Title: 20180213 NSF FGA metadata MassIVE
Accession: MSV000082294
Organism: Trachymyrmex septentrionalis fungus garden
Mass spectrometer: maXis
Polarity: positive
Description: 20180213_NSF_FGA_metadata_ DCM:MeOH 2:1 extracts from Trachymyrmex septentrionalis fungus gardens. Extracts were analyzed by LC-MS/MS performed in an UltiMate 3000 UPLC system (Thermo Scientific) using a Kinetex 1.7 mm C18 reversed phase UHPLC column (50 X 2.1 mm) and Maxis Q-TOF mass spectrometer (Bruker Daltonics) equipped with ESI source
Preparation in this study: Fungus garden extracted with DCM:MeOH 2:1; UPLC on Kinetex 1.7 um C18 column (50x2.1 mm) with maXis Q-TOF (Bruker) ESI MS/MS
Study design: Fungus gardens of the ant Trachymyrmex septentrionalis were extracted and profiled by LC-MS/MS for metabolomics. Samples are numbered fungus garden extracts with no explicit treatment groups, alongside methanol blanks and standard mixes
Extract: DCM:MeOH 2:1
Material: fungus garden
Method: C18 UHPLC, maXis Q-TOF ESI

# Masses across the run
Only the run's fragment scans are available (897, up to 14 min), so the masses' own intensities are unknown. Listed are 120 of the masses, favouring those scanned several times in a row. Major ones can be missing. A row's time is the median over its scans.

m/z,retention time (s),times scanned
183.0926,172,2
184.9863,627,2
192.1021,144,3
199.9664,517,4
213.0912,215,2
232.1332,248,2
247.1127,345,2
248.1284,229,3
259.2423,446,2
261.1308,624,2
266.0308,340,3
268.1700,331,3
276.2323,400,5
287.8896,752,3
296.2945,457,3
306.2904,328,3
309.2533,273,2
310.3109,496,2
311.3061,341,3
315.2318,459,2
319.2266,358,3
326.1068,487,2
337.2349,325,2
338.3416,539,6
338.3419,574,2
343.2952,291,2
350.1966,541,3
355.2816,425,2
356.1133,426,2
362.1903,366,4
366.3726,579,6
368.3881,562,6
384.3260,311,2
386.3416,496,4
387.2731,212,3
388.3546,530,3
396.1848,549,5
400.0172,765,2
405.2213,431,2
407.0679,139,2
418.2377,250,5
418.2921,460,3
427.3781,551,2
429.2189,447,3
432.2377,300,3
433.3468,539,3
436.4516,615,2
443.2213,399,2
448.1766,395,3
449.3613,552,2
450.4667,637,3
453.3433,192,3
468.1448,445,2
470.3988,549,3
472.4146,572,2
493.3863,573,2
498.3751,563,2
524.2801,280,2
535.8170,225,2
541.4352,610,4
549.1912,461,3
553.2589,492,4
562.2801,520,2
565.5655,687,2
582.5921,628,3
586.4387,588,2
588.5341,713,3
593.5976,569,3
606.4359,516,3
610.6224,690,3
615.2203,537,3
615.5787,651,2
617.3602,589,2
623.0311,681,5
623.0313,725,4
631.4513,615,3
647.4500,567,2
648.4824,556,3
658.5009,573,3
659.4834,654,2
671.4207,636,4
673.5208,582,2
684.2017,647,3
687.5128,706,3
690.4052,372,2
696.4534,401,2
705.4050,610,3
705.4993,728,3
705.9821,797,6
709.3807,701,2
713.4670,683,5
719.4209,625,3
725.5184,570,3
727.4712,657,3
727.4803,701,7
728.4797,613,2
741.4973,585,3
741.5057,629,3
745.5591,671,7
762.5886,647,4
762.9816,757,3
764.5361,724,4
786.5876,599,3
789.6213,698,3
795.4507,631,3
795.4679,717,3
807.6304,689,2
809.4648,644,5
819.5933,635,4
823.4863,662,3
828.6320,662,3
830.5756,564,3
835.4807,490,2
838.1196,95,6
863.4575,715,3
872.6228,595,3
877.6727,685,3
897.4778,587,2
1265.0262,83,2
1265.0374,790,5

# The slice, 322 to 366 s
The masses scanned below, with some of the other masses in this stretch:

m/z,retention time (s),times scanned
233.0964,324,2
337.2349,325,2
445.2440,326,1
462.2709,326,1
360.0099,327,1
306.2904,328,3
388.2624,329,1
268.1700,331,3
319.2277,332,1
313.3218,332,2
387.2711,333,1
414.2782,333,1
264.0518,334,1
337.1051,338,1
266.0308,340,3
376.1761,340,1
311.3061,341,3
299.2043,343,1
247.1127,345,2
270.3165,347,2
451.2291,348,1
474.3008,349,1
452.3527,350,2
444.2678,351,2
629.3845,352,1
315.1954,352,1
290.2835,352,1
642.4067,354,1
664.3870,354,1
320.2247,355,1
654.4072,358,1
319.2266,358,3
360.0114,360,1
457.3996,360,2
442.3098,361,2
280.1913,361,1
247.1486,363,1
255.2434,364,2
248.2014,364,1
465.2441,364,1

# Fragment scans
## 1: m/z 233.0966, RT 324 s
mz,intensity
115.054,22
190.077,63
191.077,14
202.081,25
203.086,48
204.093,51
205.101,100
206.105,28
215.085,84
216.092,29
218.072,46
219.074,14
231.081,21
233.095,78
The ion is C17H13O+. Confidence 1.00.
Peak formulas, by exact mass: 115.054 C9H7+; 203.086 C16H11+; 205.101 C16H13+; 215.085 C17H11+; 233.095 C17H13O+ (precursor)

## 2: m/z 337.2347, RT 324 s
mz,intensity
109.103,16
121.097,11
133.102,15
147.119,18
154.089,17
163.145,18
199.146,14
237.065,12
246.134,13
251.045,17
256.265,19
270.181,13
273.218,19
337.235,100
Tentative composition C20H33O4+. This scan alone may not settle the call. Much of the strong signal is not assigned to this ion.

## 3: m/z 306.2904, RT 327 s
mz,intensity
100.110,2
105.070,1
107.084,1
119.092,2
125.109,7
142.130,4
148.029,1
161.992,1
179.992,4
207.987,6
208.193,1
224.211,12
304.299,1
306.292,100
[M+H]+ of C19H35N3, probably 1,2,3-tricyclohexylguanidine, C1CCC(N=C(NC2CCCCC2)NC2CCCCC2)CC1.

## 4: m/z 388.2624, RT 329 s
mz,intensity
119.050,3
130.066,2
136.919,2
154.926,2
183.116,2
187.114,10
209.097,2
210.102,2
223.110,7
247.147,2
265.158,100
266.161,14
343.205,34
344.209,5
Tentative composition C27H34NO+. Confidence 0.79.
Peak formulas, by exact mass: 223.110 C16H15O+; 265.158 C19H21O+; 343.205 C25H27O+

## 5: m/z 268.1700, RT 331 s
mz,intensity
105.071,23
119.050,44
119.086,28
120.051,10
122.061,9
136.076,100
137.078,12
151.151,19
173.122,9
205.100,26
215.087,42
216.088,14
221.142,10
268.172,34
C18H22NO+; most likely C18H21NO as [M+H]+. No structure assigned. Confidence 0.81. Likely class: Benzene and substituted derivatives.
Peak formulas, by exact mass: 105.071 C8H9+; 119.050 C8H7O+; 119.086 C9H11+; 122.061 C7H8NO+; 136.076 C8H10NO+; 205.100 C16H13+; 268.172 C18H22NO+ (precursor)

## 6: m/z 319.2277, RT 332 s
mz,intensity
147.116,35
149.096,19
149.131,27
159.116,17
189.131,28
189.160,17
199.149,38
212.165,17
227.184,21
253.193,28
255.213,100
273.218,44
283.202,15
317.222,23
Tentative composition C20H31O3+. Much of the strong signal is not assigned to this ion.

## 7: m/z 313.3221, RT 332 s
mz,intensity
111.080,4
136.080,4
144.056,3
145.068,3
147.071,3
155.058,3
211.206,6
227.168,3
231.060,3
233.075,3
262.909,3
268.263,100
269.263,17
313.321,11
Tentative composition C19H41N2O+. This scan alone may not settle the call. Confidence 0.72.
Peak formulas, by exact mass: 211.206 C14H27O+; 268.263 C17H34NO+; 313.321 C19H41N2O+ (precursor)
Possible structures for C19H40N2O [M+H]+ (probability): 0.14 N-[3-(dimethylamino)propyl]tetradecanamide, CCCCCCCCCCCCCC(=O)NCCCN(C)C; 0.06 N-[2-(dimethylamino)ethyl]-N-methyltetradecanamide, CCCCCCCCCCCCCC(=O)N(C)CCN(C)C; 0.80 none of these

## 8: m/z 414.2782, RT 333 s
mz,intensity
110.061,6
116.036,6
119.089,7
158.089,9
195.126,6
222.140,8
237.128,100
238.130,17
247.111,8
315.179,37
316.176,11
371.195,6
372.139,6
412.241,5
The ion is C29H36NO+. This scan alone may not settle the call. Confidence 0.98.
Peak formulas, by exact mass: 110.061 C6H8NO+; 237.128 C17H17O+; 247.111 C18H15O+

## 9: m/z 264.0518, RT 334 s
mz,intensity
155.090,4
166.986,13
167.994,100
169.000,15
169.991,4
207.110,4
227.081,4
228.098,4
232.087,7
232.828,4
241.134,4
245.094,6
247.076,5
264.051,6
Tentatively 2-(1,3-benzothiazol-2-ylsulfanyl)cyclohexan-1-one, O=C1CCCCC1Sc1nc2ccccc2s1 (C13H13NOS2, [M+H]+). This scan alone may not settle the call. Confidence 0.52.
Peak formulas, by exact mass: 167.994 C7H6NS2+; 264.051 C13H14NOS2+ (precursor)
Possible structures for C13H13NOS2 [M+H]+ (probability): 0.52 2-(1,3-benzothiazol-2-ylsulfanyl)cyclohexan-1-one, O=C1CCCCC1Sc1nc2ccccc2s1; 0.48 none of these

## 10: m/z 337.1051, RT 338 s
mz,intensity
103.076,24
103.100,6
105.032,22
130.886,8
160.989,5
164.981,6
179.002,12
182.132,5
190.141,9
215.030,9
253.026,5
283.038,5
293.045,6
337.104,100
The ion is C18H18NaO5+. Another ion of the same compound would help confirm this.

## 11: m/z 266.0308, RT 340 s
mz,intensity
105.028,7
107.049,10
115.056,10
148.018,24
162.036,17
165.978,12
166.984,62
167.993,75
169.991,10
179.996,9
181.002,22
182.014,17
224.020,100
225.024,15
Tentatively 3-(1,3-Benzothiazol-2-ylthio)pentane-2,4-dione, CC(=O)C(Sc1nc2ccccc2s1)C(C)=O (C12H11NO2S2, [M+H]+). Confidence 0.70.
Peak formulas, by exact mass: 107.049 C7H7O+; 162.036 C9H8NS+; 165.978 C7H4NS2+; 167.993 C7H6NS2+; 224.020 C10H10NOS2+
Possible structures for C12H11NO2S2 [M+H]+ (probability): 0.70 3-(1,3-Benzothiazol-2-ylthio)pentane-2,4-dione, CC(=O)C(Sc1nc2ccccc2s1)C(C)=O; 0.30 none of these

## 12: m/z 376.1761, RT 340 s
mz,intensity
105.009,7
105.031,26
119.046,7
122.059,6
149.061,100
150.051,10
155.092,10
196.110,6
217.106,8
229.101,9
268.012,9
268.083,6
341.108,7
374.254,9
The ion is C20H26NO6+. This scan alone may not settle the call.

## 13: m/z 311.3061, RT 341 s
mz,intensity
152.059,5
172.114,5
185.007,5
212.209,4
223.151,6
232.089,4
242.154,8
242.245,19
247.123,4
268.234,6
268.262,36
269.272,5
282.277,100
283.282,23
C19H39N2O+; most likely C19H38N2O as [M+H]+. No structure assigned. Confidence 0.74.
Peak formulas, by exact mass: 268.262 C17H34NO+; 282.277 C18H36NO+

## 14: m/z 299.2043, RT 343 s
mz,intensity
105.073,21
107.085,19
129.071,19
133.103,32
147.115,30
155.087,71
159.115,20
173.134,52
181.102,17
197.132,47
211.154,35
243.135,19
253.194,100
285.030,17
By mass alone: 107.085 C8H11+.

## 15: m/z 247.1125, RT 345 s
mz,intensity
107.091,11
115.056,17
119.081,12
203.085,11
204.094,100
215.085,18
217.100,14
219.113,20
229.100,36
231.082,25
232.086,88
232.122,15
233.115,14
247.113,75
Tentative composition C18H15O+. Confidence 0.81.
Peak formulas, by exact mass: 203.085 C16H11+; 215.085 C17H11+; 217.100 C17H13+; 229.100 C18H13+; 247.113 C18H15O+ (precursor)

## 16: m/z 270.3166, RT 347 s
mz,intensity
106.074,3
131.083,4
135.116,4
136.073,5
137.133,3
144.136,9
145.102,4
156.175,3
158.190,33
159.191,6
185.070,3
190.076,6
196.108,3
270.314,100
Tentative composition C18H40N+.

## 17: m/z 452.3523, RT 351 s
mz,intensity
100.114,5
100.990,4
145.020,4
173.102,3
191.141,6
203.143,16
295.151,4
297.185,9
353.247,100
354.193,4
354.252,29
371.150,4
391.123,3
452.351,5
Ranked ion formulas (unconfirmed): C30H46NO2+, score 0.60. Assuming C30H46NO2+: fragment formulas: 353.247 C24H33O2+, 297.185 C20H25O2+, 203.143 C14H19O+, 191.141 C13H19O+.

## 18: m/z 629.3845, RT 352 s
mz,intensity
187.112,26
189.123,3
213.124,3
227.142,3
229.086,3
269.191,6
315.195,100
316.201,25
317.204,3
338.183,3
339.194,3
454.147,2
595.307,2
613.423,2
The ion is C40H53O6+. Confidence 0.96. Likely class: Prenol lipids.
Peak formulas, by exact mass: 187.112 C13H15O+; 269.191 C19H25O+; 315.195 C20H27O3+

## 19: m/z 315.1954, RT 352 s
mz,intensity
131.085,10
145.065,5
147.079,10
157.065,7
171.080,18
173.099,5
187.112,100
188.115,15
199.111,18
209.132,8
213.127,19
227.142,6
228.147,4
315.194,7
1,4a-dimethyl-9-oxo-7-propan-2-yl-3,4,10,10a-tetrahydro-2H-phenanthrene-1-carboxylic acid, C20H26O3, [M+H]+, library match (level 2). SMILES CC(C)c1ccc2c(c1)C(=O)CC1C(C)(C(=O)O)CCCC21C. Compound class: Lipids and lipid-like molecules > Prenol lipids.
Peak formulas, by exact mass: 131.085 C10H11+; 145.065 C10H9O+; 147.079 C10H11O+; 157.065 C11H9O+; 171.080 C12H11O+; 187.112 C13H15O+; 199.111 C14H15O+; 209.132 C16H17+; 213.127 C15H17O+; 227.142 C16H19O+; 315.194 C20H27O3+ (precursor)

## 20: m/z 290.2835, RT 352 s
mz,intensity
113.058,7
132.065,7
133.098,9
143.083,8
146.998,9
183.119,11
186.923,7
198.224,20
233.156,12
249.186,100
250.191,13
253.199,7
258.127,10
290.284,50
Tentative composition C20H36N+. This scan alone may not settle the call. Much of the strong signal is not assigned to this ion.

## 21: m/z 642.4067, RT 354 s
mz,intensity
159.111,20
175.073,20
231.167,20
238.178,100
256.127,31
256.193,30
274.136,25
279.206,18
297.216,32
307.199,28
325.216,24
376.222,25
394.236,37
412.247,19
Tentative composition C31H56N5O9+. Confidence 0.59.
Peak formulas, by exact mass: 238.178 C14H24NO2+; 256.127 C11H18N3O4+; 274.136 C6H20N5O7+; 279.206 C16H27N2O2+; 297.216 C16H29N2O3+; 325.216 C22H29O2+; 376.222 C20H30N3O4+
Possible structures for C31H55N5O9 [M+H]+ (probability): 0.20 Stephensiolide D, CCCCCCCCCC(=O)NC1C(=O)NC(CO)C(=O)NC(CO)C(=O)NC(C(C)C)C(=O)NC(C(C)CC)C(=O)OC1C; 0.80 none of these

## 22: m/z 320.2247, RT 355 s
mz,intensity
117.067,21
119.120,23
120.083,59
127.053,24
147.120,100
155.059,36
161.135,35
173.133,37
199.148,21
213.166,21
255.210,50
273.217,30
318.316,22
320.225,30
By mass alone: 173.133 C13H17+.

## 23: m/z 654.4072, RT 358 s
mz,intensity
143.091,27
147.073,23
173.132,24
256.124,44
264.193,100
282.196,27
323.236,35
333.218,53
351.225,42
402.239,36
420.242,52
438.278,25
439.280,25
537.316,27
Tentative composition C32H56N5O9+. Confidence 0.57.
Peak formulas, by exact mass: 173.132 C13H17+; 256.124 C6H18N5O6+; 282.196 C18H24N3+; 323.236 C23H31O+; 402.239 C22H32N3O4+; 420.242 C17H34N5O7+; 438.278 C19H40N3O8+; 439.280 C23H39N2O6+; 537.316 C28H45N2O8+
Possible structures for C32H55N5O9 [M+H]+ (probability): 0.38 Stephensiolide E, CCCCCCC=CCCCC(=O)NC1C(=O)NC(CO)C(=O)NC(CO)C(=O)NC(C(C)C)C(=O)NC(C(C)C)C(=O)OC1C; 0.62 none of these

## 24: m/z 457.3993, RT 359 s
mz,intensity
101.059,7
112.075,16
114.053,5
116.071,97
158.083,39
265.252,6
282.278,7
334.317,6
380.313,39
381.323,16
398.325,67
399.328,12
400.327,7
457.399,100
Ranked ion formulas (unconfirmed): C26H53N2O4+, score 0.21. Losses from the precursor: C3H9N to 398.325. By mass alone: 116.071 C5H10NO2+.

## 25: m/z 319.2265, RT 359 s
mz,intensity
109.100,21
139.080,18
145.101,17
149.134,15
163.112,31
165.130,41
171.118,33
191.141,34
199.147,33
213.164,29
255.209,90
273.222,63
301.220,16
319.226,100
The ion is C20H31O3+. Confidence 1.00. Likely class: Prenol lipids.
Peak formulas, by exact mass: 109.100 C8H13+; 145.101 C11H13+; 163.112 C11H15O+; 171.118 C13H15+; 191.141 C13H19O+; 199.147 C15H19+; 213.164 C16H21+; 255.209 C19H27+; 273.222 C19H29O+; 319.226 C20H31O3+ (precursor)

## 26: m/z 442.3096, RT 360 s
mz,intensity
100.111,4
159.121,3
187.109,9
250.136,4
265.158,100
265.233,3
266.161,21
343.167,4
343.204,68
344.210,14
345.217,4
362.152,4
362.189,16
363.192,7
Tentative composition C31H40NO+. Confidence 0.54.
Peak formulas, by exact mass: 265.158 C19H21O+; 343.204 C25H27O+

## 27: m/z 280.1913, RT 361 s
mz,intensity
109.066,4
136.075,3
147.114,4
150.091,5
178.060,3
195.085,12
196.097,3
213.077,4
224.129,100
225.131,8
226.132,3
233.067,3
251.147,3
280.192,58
C16H26NO3+; most likely C16H25NO3 as [M+H]+. No structure assigned. This scan alone may not settle the call. Confidence 0.80.
Peak formulas, by exact mass: 150.091 C9H12NO+; 224.129 C12H18NO3+; 280.192 C16H26NO3+ (precursor)
Possible structures for C16H25NO3 [M+H]+ (probability): 0.13 Axomadol, COc1cccc(C2(O)CC(O)CCC2CN(C)C)c1; 0.87 none of these

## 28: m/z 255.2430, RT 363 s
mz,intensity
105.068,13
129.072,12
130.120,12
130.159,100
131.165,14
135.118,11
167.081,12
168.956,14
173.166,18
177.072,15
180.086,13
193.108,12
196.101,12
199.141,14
Tentative composition C15H31N2O+. Much of the strong signal is not assigned to this ion.

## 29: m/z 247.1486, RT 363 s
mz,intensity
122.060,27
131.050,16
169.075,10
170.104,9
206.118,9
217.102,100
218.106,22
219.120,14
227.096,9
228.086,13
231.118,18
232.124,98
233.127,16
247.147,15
Ranked ion formulas (unconfirmed): C19H19+, score 0.82. Assuming C19H19+: fragments: 231.118 C18H15+, 217.102 C17H13+.

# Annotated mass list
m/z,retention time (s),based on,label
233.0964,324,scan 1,C17H13O+
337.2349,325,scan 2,tentatively C20H33O4+ (the spectrum may be mixed)
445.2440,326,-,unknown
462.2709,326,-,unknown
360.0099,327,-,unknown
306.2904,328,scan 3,"likely 1,2,3-tricyclohexylguanidine, C19H35N3 [M+H]+, usually a lab contaminant"
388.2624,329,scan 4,tentatively C27H34NO+
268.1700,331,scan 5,probably C18H21NO [M+H]+
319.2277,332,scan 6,tentatively C20H31O3+ (the spectrum may be mixed)
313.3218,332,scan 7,tentatively C19H41N2O+
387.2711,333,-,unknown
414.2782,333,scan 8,probably C29H36NO+
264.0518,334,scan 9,"tentatively 2-(1,3-benzothiazol-2-ylsulfanyl)cyclohexan-1-one, C13H13NOS2 [M+H]+, usually a lab contaminant"
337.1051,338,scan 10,probably C18H18NaO5+
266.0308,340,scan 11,"tentatively 3-(1,3-Benzothiazol-2-ylthio)pentane-2,4-dione, C12H11NO2S2 [M+H]+, usually a lab contaminant"
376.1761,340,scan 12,probably C20H26NO6+
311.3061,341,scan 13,probably C19H38N2O [M+H]+
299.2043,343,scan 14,unknown
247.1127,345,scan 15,tentatively C18H15O+
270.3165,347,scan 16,tentatively C18H40N+
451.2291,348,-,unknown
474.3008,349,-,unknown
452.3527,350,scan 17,unknown
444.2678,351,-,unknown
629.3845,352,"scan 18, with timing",probably [2M+H]+ of the molecule that gives 315.1954 (C20H26O3)
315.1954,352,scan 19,"putatively 1,4a-dimethyl-9-oxo-7-propan-2-yl-3,4,10,10a-tetrahydro-2H-phenanthrene-1-carboxylic acid, C20H26O3 [M+H]+"
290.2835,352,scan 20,tentatively C20H36N+ (the spectrum may be mixed)
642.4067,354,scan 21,tentatively C31H56N5O9+
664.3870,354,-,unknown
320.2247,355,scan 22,unknown
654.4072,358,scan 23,tentatively C32H56N5O9+
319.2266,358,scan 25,C20H31O3+
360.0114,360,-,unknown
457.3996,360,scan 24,unknown
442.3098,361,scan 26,tentatively C31H40NO+
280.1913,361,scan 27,probably C16H25NO3 [M+H]+
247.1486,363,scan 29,unknown
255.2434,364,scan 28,tentatively C15H31N2O+ (the spectrum may be mixed)
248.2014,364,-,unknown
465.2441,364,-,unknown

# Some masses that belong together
- At 352 s, 2 masses probably come from one molecule, putatively 1,4a-dimethyl-9-oxo-7-propan-2-yl-3,4,10,10a-tetrahydro-2H-phenanthrene-1-carboxylic acid (C20H26O3): 315.1954 [M+H]+ and 629.3845 [2M+H]+.